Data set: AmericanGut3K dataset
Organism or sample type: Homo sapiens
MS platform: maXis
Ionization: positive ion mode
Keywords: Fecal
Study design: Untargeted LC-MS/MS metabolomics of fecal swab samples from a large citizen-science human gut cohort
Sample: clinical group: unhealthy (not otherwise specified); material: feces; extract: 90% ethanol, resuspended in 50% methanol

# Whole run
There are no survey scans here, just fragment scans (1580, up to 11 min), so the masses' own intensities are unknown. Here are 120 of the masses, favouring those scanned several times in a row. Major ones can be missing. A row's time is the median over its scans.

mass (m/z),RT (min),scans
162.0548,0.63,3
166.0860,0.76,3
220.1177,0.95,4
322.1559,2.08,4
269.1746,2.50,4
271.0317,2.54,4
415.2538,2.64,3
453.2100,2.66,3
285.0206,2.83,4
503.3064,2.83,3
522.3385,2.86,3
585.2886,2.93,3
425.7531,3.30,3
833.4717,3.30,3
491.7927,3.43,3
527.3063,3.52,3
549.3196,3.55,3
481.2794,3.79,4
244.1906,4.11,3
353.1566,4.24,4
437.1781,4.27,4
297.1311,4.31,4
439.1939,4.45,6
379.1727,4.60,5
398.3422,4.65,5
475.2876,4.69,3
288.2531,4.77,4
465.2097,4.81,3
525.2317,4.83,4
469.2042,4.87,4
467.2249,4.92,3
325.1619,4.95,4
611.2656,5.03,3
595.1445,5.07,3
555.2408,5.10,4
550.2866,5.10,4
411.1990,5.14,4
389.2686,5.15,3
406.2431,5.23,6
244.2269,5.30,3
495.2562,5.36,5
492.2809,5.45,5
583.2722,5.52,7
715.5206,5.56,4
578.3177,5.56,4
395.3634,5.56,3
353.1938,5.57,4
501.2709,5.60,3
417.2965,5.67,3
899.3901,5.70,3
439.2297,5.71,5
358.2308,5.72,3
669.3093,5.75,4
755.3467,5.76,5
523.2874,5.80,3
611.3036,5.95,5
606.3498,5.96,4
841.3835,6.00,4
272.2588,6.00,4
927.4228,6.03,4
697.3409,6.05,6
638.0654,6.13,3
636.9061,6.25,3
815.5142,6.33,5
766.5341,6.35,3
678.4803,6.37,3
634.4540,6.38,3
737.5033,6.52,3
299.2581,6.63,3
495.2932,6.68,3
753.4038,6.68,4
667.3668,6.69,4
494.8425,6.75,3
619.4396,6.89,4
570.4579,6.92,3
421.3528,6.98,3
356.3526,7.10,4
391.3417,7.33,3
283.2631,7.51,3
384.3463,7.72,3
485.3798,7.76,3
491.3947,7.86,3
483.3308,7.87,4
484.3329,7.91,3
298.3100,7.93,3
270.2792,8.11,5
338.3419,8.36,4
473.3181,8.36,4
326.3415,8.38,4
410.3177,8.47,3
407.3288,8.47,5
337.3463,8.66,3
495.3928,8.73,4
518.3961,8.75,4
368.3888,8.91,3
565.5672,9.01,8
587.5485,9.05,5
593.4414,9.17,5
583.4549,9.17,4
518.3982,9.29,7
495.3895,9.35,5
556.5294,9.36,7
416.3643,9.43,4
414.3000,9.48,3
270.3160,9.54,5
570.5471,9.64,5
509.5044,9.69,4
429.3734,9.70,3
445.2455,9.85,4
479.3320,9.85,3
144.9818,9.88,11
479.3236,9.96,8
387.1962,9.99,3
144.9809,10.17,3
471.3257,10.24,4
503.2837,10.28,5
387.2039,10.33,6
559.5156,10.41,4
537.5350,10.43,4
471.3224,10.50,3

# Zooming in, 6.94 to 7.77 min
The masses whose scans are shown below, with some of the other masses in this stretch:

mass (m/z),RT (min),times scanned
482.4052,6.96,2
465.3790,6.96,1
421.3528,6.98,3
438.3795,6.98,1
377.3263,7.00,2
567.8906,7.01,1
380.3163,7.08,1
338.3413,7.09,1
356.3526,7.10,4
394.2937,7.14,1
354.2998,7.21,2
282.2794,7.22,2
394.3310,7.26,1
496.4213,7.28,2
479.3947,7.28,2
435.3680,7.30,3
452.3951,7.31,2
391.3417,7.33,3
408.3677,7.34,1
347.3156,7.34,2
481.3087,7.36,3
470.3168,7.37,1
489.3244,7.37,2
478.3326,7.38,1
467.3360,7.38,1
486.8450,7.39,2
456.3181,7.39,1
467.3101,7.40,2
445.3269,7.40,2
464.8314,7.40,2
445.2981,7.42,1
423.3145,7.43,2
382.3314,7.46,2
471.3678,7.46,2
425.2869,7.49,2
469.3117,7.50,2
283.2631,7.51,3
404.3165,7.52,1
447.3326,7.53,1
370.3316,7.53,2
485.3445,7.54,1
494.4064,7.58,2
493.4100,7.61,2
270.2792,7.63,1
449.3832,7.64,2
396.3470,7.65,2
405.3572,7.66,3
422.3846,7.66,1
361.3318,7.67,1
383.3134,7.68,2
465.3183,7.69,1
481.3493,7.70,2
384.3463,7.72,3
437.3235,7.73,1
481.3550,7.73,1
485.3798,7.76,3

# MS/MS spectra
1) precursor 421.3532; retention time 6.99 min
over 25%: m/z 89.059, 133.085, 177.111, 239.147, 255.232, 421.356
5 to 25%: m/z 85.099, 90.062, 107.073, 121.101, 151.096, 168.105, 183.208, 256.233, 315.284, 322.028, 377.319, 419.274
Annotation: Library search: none. Ranked ion formulas (unconfirmed): C23H49O6+, score 0.48. Small ions: 121.101 C9H13+, 89.059 C4H9O2+. Often a marker: 89.059 (polyethylene glycol unit); isomers are possible.

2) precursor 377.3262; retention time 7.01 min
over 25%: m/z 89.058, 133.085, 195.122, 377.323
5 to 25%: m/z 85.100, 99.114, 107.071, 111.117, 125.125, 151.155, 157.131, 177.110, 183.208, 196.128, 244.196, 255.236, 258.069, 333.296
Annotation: The ion is C21H45O5+. This scan alone may not settle the call.

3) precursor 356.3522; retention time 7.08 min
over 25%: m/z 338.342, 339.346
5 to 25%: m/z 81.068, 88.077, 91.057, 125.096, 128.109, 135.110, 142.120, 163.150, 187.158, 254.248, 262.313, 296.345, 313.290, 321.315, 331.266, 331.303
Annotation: Likely formula C22H45NO2 ([M+H]+, ion C22H46NO2+).
Fragment ions:
- 125.096 C8H13O+
- 254.248 C16H32NO+
- 321.315 C22H41O+
- 338.342 C22H44NO+

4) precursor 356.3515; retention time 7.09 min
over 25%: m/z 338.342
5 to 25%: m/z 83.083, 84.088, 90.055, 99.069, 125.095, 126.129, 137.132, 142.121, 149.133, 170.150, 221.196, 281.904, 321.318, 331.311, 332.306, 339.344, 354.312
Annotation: Likely formula C22H45NO2 ([M+H]+, ion C22H46NO2+).
Fragment ions:
- 90.055 C3H8NO2+
- 125.095 C8H13O+
- 137.132 C10H17+
- 142.121 C8H16NO+
- 338.342 C22H44NO+

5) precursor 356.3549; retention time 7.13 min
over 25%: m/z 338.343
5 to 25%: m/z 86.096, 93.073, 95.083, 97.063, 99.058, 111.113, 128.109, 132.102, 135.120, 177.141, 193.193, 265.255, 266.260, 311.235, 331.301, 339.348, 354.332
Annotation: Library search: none. Formula: undetermined. Losses from the precursor: H2O to 338.343. Small ions: 132.102 C6H14NO2+, 86.096 C5H12N+.

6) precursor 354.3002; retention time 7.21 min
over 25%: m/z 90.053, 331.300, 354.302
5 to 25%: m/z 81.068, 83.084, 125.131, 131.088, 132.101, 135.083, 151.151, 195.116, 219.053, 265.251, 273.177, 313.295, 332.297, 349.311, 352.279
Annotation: The ion is C21H40NO3+. Much of the strong signal is not assigned to this ion.

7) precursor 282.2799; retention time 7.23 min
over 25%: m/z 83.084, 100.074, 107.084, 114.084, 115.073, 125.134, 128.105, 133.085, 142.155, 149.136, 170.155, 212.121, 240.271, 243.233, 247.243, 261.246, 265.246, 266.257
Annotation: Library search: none. Formula: undetermined. Losses from the precursor: H2O + NH3 to 247.243.

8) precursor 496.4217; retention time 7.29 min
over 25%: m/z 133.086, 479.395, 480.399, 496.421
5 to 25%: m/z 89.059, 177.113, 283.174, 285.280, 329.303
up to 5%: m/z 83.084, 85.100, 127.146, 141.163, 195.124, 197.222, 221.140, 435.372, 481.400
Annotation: Tentatively 3,6,9,12,15,18-Hexaoxadotriacontan-1-ol, CCCCCCCCCCCCCCOCCOCCOCCOCCOCCOCCO or a related isomer (C26H54O7, [M+NH4]+). Likely class: Organooxygen compounds.
Fragment ions:
- 283.174 C12H27O7+
- 479.395 C26H55O7+
- 496.421 precursor

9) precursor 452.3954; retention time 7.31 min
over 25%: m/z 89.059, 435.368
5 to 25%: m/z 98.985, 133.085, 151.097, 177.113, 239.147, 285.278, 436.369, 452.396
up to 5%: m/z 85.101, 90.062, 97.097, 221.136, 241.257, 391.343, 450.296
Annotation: Tentatively CCCCCCCCCCCCCCOCCOCCOCCOCCOCCO or a related isomer (C24H50O6, [M+NH4]+). Likely class: Organooxygen compounds.
Fragment ions:
- 85.101 C6H13+
- 151.097 C6H15O4+
- 239.147 C10H23O6+
- 435.368 C24H51O6+
- 452.396 precursor

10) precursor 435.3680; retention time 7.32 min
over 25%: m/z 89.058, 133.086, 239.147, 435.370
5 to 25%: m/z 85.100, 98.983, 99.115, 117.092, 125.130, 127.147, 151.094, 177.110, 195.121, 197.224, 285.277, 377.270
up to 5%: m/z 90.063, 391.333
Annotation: Appears at about the same time as scan 9, and the two masses fit one molecule, C24H50O6, as [M+NH4]+ there and [M+H]+ here. The ion is then C24H51O6+.
Fragment ions:
- 127.147 C9H19+
- 239.147 C10H23O6+
- 285.277 C18H37O2+
- 435.370 precursor
Chance of each structure for C24H50O6 [M+H]+:
- CCCCCCCCCCCCCCOCCOCCOCCOCCOCCO: 0.31
- CCCCCCCOCCOCCOCCOCCOCCOCCCCCCC: 0.13
- CCCCCCCCOCCOCCOCCOCCOCCOCCCCCC: 0.04
- CCCCCCCCCCOCCOCCOCCOCCOCCOCCCC: 0.04
- none of these: 0.48

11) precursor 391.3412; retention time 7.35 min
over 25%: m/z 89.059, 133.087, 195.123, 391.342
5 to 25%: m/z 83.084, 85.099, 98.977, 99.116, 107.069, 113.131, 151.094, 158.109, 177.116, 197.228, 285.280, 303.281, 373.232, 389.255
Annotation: Likely formula C22H46O5 ([M+H]+, ion C22H47O5+). This scan alone may not settle the call.
Fragment ions:
- 99.116 C7H15+
- 113.131 C8H17+
- 195.123 C8H19O5+
- 391.342 precursor
Chance of each structure for C22H46O5 [M+H]+:
- 2-[2-[2-(2-tetradecoxyethoxy)ethoxy]ethoxy]ethanol, CCCCCCCCCCCCCCOCCOCCOCCOCCO: 0.33
- 2-[2-[2-(2-tetradecan-6-yloxyethoxy)ethoxy]ethoxy]ethanol, CCCCCCCCC(CCCCC)OCCOCCOCCOCCO: 0.04
- none of these: 0.63

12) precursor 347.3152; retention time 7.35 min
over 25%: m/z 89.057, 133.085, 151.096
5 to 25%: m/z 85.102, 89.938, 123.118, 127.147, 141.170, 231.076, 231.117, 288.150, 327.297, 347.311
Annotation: Tentatively 2-[2-(2-tetradecoxyethoxy)ethoxy]ethanol, CCCCCCCCCCCCCCOCCOCCOCCO or a related isomer (C20H42O4, [M+H]+). Likely class: Organooxygen compounds. This scan alone may not settle the call.
Fragment ions:
- 151.096 C6H15O4+
- 347.311 precursor

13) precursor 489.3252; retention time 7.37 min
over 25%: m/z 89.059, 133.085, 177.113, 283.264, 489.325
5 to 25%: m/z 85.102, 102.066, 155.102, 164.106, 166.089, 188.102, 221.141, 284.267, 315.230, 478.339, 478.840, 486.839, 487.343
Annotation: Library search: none. Formula: undetermined. Small ions: 89.059 C4H9O2+, 85.102 C6H13+. Often a marker: 89.059 (polyethylene glycol unit); isomers are possible.

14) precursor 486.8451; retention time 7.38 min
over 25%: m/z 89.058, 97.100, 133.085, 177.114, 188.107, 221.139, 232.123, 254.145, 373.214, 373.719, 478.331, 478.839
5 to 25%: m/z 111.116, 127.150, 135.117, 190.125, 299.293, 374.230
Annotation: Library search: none. Formula: undetermined. Small ions: 135.117 C10H15+, 111.116 C8H15+, 97.100 C7H13+.

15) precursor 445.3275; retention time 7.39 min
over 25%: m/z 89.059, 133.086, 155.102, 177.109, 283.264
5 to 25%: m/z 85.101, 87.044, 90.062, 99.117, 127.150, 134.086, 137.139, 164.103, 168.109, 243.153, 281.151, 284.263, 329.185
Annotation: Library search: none. Formula: undetermined. Small ions: 133.086 C6H13O3+, 99.117 C7H15+, 89.059 C4H9O2+, 87.044 C4H7O2+, 85.101 C6H13+. Often a marker: 133.086 (polyethylene glycol unit), 89.059 (polyethylene glycol unit); isomers are possible.

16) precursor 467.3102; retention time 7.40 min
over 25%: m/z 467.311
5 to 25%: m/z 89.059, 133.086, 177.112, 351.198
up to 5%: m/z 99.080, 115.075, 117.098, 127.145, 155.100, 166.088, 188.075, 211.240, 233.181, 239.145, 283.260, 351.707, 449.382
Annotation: Ion formula probably C23H48O7P+. This scan alone may not settle the call.

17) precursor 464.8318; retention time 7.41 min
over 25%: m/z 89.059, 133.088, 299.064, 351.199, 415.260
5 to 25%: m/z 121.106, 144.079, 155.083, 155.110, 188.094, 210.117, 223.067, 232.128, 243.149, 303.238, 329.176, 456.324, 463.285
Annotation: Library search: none. Formula: undetermined. Small ions: 89.059 C4H9O2+. Often a marker: 89.059 (polyethylene glycol unit); isomers are possible.

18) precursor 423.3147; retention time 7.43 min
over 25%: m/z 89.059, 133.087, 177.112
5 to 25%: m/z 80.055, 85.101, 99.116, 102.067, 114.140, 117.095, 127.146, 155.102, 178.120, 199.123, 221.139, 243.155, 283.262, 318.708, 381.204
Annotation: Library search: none. Formula: undetermined. Small ions: 99.116 C7H15+, 89.059 C4H9O2+, 85.101 C6H13+. Often a marker: 89.059 (polyethylene glycol unit); isomers are possible.

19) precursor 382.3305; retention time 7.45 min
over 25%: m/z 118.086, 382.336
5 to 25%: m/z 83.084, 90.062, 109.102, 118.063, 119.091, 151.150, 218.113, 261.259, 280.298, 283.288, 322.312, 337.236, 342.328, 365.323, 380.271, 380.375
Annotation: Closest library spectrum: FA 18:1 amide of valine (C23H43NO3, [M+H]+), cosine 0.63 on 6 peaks; too weak to name it. Ranked ion formulas (unconfirmed): C23H44NO3+, score 0.37. Small ions: 118.086 C5H12NO2+, 109.102 C8H13+.

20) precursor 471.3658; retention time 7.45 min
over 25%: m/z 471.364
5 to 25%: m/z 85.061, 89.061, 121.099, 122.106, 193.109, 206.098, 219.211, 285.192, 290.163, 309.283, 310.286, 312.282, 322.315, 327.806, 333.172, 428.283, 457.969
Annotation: Ion formula probably C27H51O6+. This scan alone may not settle the call.

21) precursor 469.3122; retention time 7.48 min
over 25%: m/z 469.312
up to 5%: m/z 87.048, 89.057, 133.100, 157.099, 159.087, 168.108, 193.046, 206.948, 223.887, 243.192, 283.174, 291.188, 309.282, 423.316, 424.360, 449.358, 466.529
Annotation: Ion formula probably C24H46NaO7+. Another ion of the same compound would help confirm this.

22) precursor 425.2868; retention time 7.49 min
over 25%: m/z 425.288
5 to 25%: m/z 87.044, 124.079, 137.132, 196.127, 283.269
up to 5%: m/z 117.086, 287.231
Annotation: The ion is C22H42NaO6+. This scan alone may not settle the call.

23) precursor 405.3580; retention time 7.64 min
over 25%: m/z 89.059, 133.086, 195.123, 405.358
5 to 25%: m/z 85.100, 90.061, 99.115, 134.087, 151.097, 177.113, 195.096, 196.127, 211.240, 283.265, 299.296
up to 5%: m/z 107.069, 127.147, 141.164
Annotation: Tentatively 2-[2-[2-(2-pentadecoxyethoxy)ethoxy]ethoxy]ethanol, CCCCCCCCCCCCCCCOCCOCCOCCOCCO or a related isomer (C23H48O5, [M+H]+). Likely class: Organooxygen compounds.
Fragment ions:
- 85.100 C6H13+
- 141.164 C10H21+
- 151.097 C6H15O4+
- 195.123 C8H19O5+
- 299.296 C19H39O2+
- 405.358 precursor

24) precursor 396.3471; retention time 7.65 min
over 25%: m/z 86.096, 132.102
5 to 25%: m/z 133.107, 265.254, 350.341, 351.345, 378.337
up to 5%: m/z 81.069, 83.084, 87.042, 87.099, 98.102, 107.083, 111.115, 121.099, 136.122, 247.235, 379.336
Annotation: A weak lead: FA 18:1 amide of leucine, C24H45NO3, [M+H]+. This scan alone may not settle the call.
Fragment ions:
- 86.096 C5H12N+
- 132.102 C6H14NO2+
- 350.341 C23H44NO+
- 378.337 C24H44NO2+

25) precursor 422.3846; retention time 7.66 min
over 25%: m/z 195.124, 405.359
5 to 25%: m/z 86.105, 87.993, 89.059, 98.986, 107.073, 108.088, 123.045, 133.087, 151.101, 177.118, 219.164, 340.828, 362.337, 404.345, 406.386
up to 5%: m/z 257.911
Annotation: Elutes with scan 23, and together they fit one molecule, C23H48O5, as [M+H]+ there and [M+NH4]+ here. So this ion is probably C23H52NO5+.

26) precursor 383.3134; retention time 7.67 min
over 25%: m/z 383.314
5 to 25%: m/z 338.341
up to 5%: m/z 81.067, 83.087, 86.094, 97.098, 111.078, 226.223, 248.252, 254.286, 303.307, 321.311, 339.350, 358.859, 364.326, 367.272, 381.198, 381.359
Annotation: The ion is C21H44NaO4+. Another ion of the same compound would help confirm this.

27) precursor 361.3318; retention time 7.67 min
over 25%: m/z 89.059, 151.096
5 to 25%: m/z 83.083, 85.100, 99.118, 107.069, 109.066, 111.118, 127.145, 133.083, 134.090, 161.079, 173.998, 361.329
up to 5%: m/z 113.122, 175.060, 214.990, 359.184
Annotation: Likely formula C21H44O4 ([M+H]+, ion C21H45O4+). This scan alone may not settle the call.
Fragment ions:
- 85.100 C6H13+
- 107.069 C4H11O3+
- 111.118 C8H15+
- 151.096 C6H15O4+
- 361.329 precursor
Chance of each structure for C21H44O4 [M+H]+:
- 2-[2-(2-pentadecoxyethoxy)ethoxy]ethanol, CCCCCCCCCCCCCCCOCCOCCOCCO: 0.32
- 2-[2-[2-(2-methyltetradecan-3-yloxy)ethoxy]ethoxy]ethanol, CCCCCCCCCCCC(OCCOCCOCCO)C(C)C: 0.03
- none of these: 0.65

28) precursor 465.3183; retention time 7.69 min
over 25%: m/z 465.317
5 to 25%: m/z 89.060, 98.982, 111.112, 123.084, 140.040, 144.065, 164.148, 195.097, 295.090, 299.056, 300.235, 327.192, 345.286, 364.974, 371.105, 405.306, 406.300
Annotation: Ion formula probably C25H46NaO6+. This scan alone may not settle the call.

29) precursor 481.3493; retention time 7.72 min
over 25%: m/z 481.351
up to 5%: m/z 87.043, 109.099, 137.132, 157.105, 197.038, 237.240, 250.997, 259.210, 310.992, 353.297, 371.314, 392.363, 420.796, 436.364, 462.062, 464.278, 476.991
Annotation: Ion formula probably C26H50NaO6+. Another ion of the same compound would help confirm this.

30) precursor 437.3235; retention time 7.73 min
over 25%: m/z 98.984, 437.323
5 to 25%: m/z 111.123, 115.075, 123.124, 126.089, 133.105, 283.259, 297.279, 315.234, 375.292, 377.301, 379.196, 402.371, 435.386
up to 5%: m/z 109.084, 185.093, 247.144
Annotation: Ion formula probably C24H46NaO5+. Another ion of the same compound would help confirm this.

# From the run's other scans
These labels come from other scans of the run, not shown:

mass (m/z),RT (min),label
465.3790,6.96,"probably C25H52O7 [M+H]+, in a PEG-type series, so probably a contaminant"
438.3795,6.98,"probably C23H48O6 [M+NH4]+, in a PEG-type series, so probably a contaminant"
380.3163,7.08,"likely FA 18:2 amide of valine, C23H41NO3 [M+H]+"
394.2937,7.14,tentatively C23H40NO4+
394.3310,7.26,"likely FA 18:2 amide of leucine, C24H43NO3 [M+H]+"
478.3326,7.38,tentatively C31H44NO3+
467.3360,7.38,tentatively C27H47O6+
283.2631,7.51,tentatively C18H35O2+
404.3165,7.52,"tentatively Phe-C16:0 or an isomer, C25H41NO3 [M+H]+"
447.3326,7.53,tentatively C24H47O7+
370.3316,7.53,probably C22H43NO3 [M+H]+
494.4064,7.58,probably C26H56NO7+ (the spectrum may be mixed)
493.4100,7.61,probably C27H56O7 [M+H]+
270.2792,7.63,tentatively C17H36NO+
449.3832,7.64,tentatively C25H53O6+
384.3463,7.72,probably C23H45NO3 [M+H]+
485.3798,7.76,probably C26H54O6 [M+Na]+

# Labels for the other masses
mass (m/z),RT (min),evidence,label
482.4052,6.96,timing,"probably [M+NH4]+ of the molecule that gives 465.3790 (C25H52O7), in a PEG-type series, so probably a contaminant"
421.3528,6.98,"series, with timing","probably [M+H]+ of the molecule that gives 438.3795 (C23H48O6), in a PEG-type series, so probably a contaminant"
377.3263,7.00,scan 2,"probably C21H45O5+, in a PEG-type series, so probably a contaminant"
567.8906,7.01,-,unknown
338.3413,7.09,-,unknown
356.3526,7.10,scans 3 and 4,probably C22H45NO2 [M+H]+
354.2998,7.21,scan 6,probably C21H40NO3+ (the spectrum may be mixed)
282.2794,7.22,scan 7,unknown
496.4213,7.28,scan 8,"tentatively 3,6,9,12,15,18-Hexaoxadotriacontan-1-ol or an isomer, C26H54O7 [M+NH4]+, usually a lab contaminant"
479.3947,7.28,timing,"probably [M+H]+ of the molecule that gives 496.4213 (tentatively 3,6,9,12,15,18-Hexaoxadotriacontan-1-ol or an isomer), usually a lab contaminant"
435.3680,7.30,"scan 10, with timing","probably [M+H]+ of the molecule that gives 452.3951 (tentatively CCCCCCCCCCCCCCOCCOCCOCCOCCOCCO or an isomer), usually a lab contaminant"
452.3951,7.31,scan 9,"tentatively CCCCCCCCCCCCCCOCCOCCOCCOCCOCCO or an isomer, C24H50O6 [M+NH4]+, usually a lab contaminant"
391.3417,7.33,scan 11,probably C22H46O5 [M+H]+
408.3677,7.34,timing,probably [M+NH4]+ of the molecule that gives 391.3417 (C22H46O5)
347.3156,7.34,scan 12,"tentatively 2-[2-(2-tetradecoxyethoxy)ethoxy]ethanol or an isomer, C20H42O4 [M+H]+, usually a lab contaminant"
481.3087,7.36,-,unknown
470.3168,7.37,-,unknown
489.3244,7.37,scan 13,unknown
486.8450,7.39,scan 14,unknown
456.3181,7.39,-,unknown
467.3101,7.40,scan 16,tentatively C23H48O7P+
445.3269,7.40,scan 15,unknown
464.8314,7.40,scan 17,unknown
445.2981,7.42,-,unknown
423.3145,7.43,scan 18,unknown
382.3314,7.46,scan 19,unknown
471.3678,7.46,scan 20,tentatively C27H51O6+
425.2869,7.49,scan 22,probably C22H42NaO6+
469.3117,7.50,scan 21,tentatively C24H46NaO7+
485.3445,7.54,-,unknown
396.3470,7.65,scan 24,"tentatively FA 18:1 amide of leucine, C24H45NO3 [M+H]+"
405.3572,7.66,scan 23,"tentatively 2-[2-[2-(2-pentadecoxyethoxy)ethoxy]ethoxy]ethanol or an isomer, C23H48O5 [M+H]+, usually a lab contaminant"
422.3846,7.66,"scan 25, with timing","probably [M+NH4]+ of the molecule that gives 405.3572 (C23H48O5), usually a lab contaminant"
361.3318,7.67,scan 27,probably C21H44O4 [M+H]+
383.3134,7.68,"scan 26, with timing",probably [M+Na]+ of the molecule that gives 361.3318 (C21H44O4)
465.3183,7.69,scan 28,tentatively C25H46NaO6+
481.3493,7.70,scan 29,tentatively C26H50NaO6+
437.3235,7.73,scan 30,tentatively C24H46NaO5+
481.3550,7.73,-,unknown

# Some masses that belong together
- At 6.96 min, 2 masses probably come from one molecule, C25H52O7, in a PEG-type series, so probably a contaminant: 465.3790 [M+H]+ and 482.4052 [M+NH4]+.
- At 6.98 min, 2 masses probably come from one molecule, C23H48O6, in a PEG-type series, so probably a contaminant: 438.3795 [M+NH4]+ and 421.3528 [M+H]+.
- At 7.28 min, 2 masses probably come from one molecule, tentatively 3,6,9,12,15,18-Hexaoxadotriacontan-1-ol or an isomer (C26H54O7), usually a lab contaminant: 496.4213 [M+NH4]+ and 479.3947 [M+H]+.
- At 7.31 min, 2 masses probably come from one molecule, tentatively CCCCCCCCCCCCCCOCCOCCOCCOCCOCCO or an isomer (C24H50O6), usually a lab contaminant: 452.3951 [M+NH4]+ and 435.3680 [M+H]+.
- At 7.33 min, 2 masses probably come from one molecule, C22H46O5: 391.3417 [M+H]+ and 408.3677 [M+NH4]+.
- At 7.66 min, 2 masses probably come from one molecule, tentatively 2-[2-[2-(2-pentadecoxyethoxy)ethoxy]ethoxy]ethanol or an isomer (C23H48O5), usually a lab contaminant: 405.3572 [M+H]+ and 422.3846 [M+NH4]+.
- At 7.67 min, 2 masses probably come from one molecule, C21H44O4: 361.3318 [M+H]+ and 383.3134 [M+Na]+.